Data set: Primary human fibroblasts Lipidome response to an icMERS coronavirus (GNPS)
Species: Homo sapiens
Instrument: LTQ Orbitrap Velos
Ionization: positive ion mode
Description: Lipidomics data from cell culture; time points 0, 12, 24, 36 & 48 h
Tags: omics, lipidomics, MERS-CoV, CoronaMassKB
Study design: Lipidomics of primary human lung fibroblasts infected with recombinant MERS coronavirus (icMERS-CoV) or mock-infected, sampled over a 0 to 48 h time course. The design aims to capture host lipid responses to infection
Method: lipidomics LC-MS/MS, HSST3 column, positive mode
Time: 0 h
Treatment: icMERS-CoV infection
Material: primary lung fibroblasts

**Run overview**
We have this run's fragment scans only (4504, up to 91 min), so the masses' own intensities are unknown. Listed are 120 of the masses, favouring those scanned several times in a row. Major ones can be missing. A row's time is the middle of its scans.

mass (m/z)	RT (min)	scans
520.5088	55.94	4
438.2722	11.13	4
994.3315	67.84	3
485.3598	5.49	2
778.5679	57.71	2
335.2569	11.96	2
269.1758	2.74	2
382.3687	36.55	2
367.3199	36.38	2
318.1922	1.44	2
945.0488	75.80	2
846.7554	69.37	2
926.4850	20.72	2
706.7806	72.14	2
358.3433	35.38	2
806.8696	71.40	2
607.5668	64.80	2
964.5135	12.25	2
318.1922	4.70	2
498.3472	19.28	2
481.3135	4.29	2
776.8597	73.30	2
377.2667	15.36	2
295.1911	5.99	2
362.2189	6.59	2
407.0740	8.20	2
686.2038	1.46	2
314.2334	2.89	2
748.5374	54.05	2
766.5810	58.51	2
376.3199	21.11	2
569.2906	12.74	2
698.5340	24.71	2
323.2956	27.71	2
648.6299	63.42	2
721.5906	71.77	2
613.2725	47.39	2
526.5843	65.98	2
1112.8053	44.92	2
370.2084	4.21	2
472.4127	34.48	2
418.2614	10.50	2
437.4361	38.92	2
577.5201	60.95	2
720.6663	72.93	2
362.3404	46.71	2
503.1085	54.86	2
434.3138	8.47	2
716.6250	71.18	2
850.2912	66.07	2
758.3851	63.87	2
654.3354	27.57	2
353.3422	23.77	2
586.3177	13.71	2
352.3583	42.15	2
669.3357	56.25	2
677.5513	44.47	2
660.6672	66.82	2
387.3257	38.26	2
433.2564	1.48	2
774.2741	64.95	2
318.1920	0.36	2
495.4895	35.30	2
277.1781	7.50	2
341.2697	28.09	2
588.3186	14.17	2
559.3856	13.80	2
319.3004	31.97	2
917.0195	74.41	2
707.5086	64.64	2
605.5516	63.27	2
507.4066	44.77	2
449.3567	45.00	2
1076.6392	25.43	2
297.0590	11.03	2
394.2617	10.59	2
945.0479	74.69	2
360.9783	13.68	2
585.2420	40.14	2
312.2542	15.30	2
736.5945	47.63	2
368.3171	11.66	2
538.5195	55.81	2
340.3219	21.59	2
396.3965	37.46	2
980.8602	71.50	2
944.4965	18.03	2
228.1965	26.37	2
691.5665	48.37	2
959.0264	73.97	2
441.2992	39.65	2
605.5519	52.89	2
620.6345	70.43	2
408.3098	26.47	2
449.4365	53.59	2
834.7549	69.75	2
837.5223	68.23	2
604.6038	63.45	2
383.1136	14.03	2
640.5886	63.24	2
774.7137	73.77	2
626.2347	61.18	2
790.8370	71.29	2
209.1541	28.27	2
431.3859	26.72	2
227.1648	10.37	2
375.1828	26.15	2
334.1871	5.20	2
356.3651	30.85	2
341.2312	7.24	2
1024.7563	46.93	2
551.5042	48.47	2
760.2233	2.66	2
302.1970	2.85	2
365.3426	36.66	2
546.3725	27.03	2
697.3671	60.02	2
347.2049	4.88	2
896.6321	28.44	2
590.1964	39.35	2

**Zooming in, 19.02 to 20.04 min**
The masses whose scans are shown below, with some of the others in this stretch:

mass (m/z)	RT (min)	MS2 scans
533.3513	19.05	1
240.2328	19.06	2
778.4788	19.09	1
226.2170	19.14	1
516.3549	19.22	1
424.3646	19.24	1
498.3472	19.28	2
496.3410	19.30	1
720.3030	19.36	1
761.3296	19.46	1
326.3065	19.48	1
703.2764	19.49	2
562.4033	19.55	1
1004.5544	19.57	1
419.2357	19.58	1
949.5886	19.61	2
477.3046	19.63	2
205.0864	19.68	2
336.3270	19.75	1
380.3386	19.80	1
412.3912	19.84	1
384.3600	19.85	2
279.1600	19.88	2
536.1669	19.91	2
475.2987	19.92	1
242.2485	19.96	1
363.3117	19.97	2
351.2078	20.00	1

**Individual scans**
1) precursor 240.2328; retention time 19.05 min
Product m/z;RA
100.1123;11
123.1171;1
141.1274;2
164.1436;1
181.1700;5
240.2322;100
Fragments: 141.1274 C9H17O+, 123.1171 C9H15+, 100.1123 C6H14N+. Likely formula C15H29NO ([M+H]+, ion C15H30NO+). (p = 0.76)

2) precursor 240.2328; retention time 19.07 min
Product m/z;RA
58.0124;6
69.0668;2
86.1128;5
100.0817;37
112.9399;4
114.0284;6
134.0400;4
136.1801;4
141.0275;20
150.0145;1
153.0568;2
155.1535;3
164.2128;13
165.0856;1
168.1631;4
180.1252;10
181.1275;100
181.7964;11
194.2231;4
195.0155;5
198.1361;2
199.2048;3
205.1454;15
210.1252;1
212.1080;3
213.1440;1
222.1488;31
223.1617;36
Best ion formula, uncertain: C15H30NO+. Some main peaks are unassigned, so the spectrum may be mixed.

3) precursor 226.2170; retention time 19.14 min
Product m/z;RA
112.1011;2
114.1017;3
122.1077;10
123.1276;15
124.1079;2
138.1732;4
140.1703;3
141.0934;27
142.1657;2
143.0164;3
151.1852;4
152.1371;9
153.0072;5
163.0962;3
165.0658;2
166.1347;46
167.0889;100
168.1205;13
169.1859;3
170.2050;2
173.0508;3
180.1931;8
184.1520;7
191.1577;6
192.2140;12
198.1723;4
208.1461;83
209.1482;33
Best ion formula, uncertain: C14H28NO+. A better scan would help confirm this. Some main peaks are unassigned, so the spectrum may be mixed.

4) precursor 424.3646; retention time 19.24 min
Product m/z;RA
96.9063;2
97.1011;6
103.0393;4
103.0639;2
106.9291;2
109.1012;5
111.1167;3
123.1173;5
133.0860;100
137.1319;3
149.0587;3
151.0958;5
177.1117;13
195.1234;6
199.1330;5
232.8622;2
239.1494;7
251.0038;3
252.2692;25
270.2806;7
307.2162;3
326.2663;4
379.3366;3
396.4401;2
Likely Laureth-5, CCCCCCCCCCCCOCCOCCOCCOCCOCCO or a close isomer (C22H46O6, [M+NH4]+). (p = 0.90). Likely class: Organooxygen compounds.
Candidates for C22H46O6 [M+NH4]+, with the chance of each:
  Laureth-5, CCCCCCCCCCCCOCCOCCOCCOCCOCCO: 0.46
  something else: 0.54

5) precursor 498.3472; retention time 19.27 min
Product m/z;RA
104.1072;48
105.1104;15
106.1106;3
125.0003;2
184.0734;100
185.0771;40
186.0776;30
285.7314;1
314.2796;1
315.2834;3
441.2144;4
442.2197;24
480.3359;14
The ion is C24H51NO7P+. (p = 0.94) Likely class: Glycerophospholipids. The selected precursor is its M+2 isotope peak.

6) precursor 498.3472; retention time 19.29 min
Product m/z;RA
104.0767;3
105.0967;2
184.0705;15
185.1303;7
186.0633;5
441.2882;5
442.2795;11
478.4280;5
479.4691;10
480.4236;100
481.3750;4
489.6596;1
Best ion formula, uncertain: C24H51NO7P+. The selected precursor is its M+2 isotope peak.

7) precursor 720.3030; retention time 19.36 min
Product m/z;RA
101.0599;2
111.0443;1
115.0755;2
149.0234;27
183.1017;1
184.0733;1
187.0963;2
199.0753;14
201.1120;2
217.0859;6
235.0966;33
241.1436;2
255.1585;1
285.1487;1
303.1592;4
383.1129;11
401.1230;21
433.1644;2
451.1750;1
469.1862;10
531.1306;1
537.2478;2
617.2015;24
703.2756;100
Best ion formula, uncertain: C39H46NO12+. (p = 0.69)

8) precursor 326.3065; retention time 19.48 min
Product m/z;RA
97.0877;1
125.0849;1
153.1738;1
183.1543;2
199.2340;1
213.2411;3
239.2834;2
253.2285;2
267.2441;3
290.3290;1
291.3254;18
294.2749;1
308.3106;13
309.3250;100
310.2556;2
The ion is C20H40NO2+. Some main peaks are unassigned, so the spectrum may be mixed.

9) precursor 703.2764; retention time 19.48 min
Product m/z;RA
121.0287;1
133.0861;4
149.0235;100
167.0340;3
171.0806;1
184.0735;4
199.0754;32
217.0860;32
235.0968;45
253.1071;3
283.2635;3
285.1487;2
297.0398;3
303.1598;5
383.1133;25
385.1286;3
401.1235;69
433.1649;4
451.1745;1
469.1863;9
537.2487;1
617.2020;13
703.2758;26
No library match. Formula candidates: C39H43O12+ 0.35.

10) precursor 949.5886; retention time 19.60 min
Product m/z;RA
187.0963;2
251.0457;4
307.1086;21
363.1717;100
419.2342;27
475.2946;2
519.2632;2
Best ion formula, uncertain: C56H87O8P2+. (p = 0.76)

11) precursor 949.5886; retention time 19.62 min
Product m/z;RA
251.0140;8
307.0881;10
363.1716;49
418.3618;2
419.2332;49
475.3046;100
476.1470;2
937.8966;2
Best ion formula, uncertain: C56H87O8P2+. A better scan would help confirm this. (p = 0.74).
Candidates for C28H43O4P [2M+H]+, with the chance of each:
  bis(2,4-ditert-butylphenyl) hydrogen phosphate, CC(C)(C)c1ccc(OP(=O)(O)Oc2ccc(C(C)(C)C)cc2C(C)(C)C)c(C(C)(C)C)c1: 0.29
  bis(2,6-ditert-butylphenyl) hydrogen phosphate, CC(C)(C)c1cccc(C(C)(C)C)c1OP(=O)(O)Oc1c(C(C)(C)C)cccc1C(C)(C)C: 0.03
  something else: 0.68

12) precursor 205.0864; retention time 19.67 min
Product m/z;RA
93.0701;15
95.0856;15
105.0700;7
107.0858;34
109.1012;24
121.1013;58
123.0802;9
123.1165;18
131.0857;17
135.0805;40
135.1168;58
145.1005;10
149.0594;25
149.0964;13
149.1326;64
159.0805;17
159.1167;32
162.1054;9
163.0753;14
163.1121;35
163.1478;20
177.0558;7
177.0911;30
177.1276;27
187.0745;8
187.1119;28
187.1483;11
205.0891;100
The ion is C12H13O3+.

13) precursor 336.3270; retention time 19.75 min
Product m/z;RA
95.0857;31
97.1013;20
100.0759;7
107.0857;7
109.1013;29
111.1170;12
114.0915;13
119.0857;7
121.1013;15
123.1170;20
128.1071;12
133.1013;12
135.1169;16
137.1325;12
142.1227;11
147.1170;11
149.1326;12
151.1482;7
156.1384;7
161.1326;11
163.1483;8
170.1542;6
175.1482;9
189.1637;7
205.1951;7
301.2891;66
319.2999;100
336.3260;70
Tentatively the lipid FA 22:2 amide (C22H41NO, [M+H]+). (p = 0.81)

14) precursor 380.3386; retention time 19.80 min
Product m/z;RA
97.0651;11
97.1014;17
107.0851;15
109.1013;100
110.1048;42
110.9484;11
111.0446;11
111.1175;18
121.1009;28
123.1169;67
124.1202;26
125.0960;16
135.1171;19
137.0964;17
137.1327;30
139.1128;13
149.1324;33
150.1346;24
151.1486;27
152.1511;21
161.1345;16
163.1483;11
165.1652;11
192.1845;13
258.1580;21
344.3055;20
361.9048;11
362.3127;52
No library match. No confident formula. Small ions: 149.1324 C11H17+, 137.1327 C10H17+, 123.1169 C9H15+, 121.1009 C9H13+, 109.1013 C8H13+.

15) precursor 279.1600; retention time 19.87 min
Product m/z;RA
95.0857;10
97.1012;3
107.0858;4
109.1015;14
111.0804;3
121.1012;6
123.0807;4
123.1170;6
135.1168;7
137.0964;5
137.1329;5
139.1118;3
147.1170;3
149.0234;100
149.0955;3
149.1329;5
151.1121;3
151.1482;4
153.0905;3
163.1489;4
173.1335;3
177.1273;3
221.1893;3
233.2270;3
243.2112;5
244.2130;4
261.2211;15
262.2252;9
Likely formula C16H22O4 ([M+H]+, ion C16H23O4+). (p = 0.97). Likely class: Benzene and substituted derivatives.
Candidates for C16H22O4 [M+H]+, with the chance of each:
  Dibutyl phthalate, CCCCOC(=O)c1ccccc1C(=O)OCCCC: 0.20
  Diisobutyl phthalate, CC(C)COC(=O)c1ccccc1C(=O)OCC(C)C: 0.11
  MEHP, CCCCC(CC)COC(=O)c1ccccc1C(=O)O: 0.06
  Octyl hydrogen phthalate, CCCCCCCCOC(=O)c1ccccc1C(=O)O: 0.04
  something else: 0.59

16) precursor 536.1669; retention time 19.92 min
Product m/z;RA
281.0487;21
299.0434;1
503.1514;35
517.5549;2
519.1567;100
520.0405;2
Likely siloxane background ion. A better scan would help confirm this. (p = 0.93)

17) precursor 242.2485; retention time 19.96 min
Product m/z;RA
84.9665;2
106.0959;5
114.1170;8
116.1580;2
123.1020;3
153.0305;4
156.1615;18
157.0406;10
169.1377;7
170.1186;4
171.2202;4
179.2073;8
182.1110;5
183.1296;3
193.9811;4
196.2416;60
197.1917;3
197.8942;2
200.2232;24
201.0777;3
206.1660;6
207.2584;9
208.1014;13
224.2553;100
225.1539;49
Best ion formula, uncertain: C15H32NO+. A better scan would help confirm this. Some main peaks are unassigned, so the spectrum may be mixed.

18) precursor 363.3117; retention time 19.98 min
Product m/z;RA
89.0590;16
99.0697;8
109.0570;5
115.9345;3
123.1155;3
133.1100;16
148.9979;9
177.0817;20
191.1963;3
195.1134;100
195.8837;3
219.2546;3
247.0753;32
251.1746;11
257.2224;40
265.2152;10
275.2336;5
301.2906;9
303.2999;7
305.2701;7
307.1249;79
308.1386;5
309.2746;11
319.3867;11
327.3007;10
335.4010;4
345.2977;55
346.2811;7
Best ion formula, uncertain: C20H43O5+. A better scan would help confirm this. Some main peaks are unassigned, so the spectrum may be mixed.

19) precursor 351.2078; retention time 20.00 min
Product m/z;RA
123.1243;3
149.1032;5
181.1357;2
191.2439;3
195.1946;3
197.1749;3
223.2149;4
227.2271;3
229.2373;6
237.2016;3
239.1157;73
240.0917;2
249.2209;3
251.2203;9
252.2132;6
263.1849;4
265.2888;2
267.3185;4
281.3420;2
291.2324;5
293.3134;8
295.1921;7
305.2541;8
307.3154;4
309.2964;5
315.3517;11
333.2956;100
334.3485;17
Best ion formula, uncertain: C22H27N2O2+.

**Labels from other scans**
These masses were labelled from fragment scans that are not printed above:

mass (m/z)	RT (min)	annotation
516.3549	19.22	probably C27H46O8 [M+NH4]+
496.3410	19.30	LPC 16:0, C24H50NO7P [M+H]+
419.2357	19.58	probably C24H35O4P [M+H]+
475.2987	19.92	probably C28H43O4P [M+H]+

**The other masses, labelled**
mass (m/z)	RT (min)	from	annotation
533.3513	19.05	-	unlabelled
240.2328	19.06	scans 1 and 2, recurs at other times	probably C15H29NO [M+H]+ (perhaps background, or a peak's tail)
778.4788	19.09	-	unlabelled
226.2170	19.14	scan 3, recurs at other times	tentatively C14H28NO+ (the spectrum may be mixed) (perhaps background, or a peak's tail)
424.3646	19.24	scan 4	likely Laureth-5 or an isomer, C22H46O6 [M+NH4]+, usually a lab contaminant
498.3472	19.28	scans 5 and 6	perhaps an isotope peak of C24H51NO7P+
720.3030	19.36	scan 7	tentatively C39H46NO12+
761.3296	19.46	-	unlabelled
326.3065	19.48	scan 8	probably C20H40NO2+ (the spectrum may be mixed)
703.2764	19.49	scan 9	unlabelled
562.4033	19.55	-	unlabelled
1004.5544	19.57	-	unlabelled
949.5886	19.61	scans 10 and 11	tentatively C56H87O8P2+
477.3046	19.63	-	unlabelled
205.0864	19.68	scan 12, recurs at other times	probably C12H13O3+ (perhaps background, or a peak's tail)
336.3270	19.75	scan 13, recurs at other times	tentatively FA 22:2 amide, C22H41NO [M+H]+, usually a lab contaminant (perhaps background, or a peak's tail)
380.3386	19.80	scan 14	unlabelled
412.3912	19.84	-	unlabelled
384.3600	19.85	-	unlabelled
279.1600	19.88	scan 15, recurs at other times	probably C16H22O4 [M+H]+ (perhaps background, or a peak's tail)
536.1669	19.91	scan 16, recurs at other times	probably a siloxane background ion (perhaps background, or a peak's tail)
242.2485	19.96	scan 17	tentatively C15H32NO+ (the spectrum may be mixed)
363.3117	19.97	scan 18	tentatively C20H43O5+ (the spectrum may be mixed)
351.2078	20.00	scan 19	tentatively C22H27N2O2+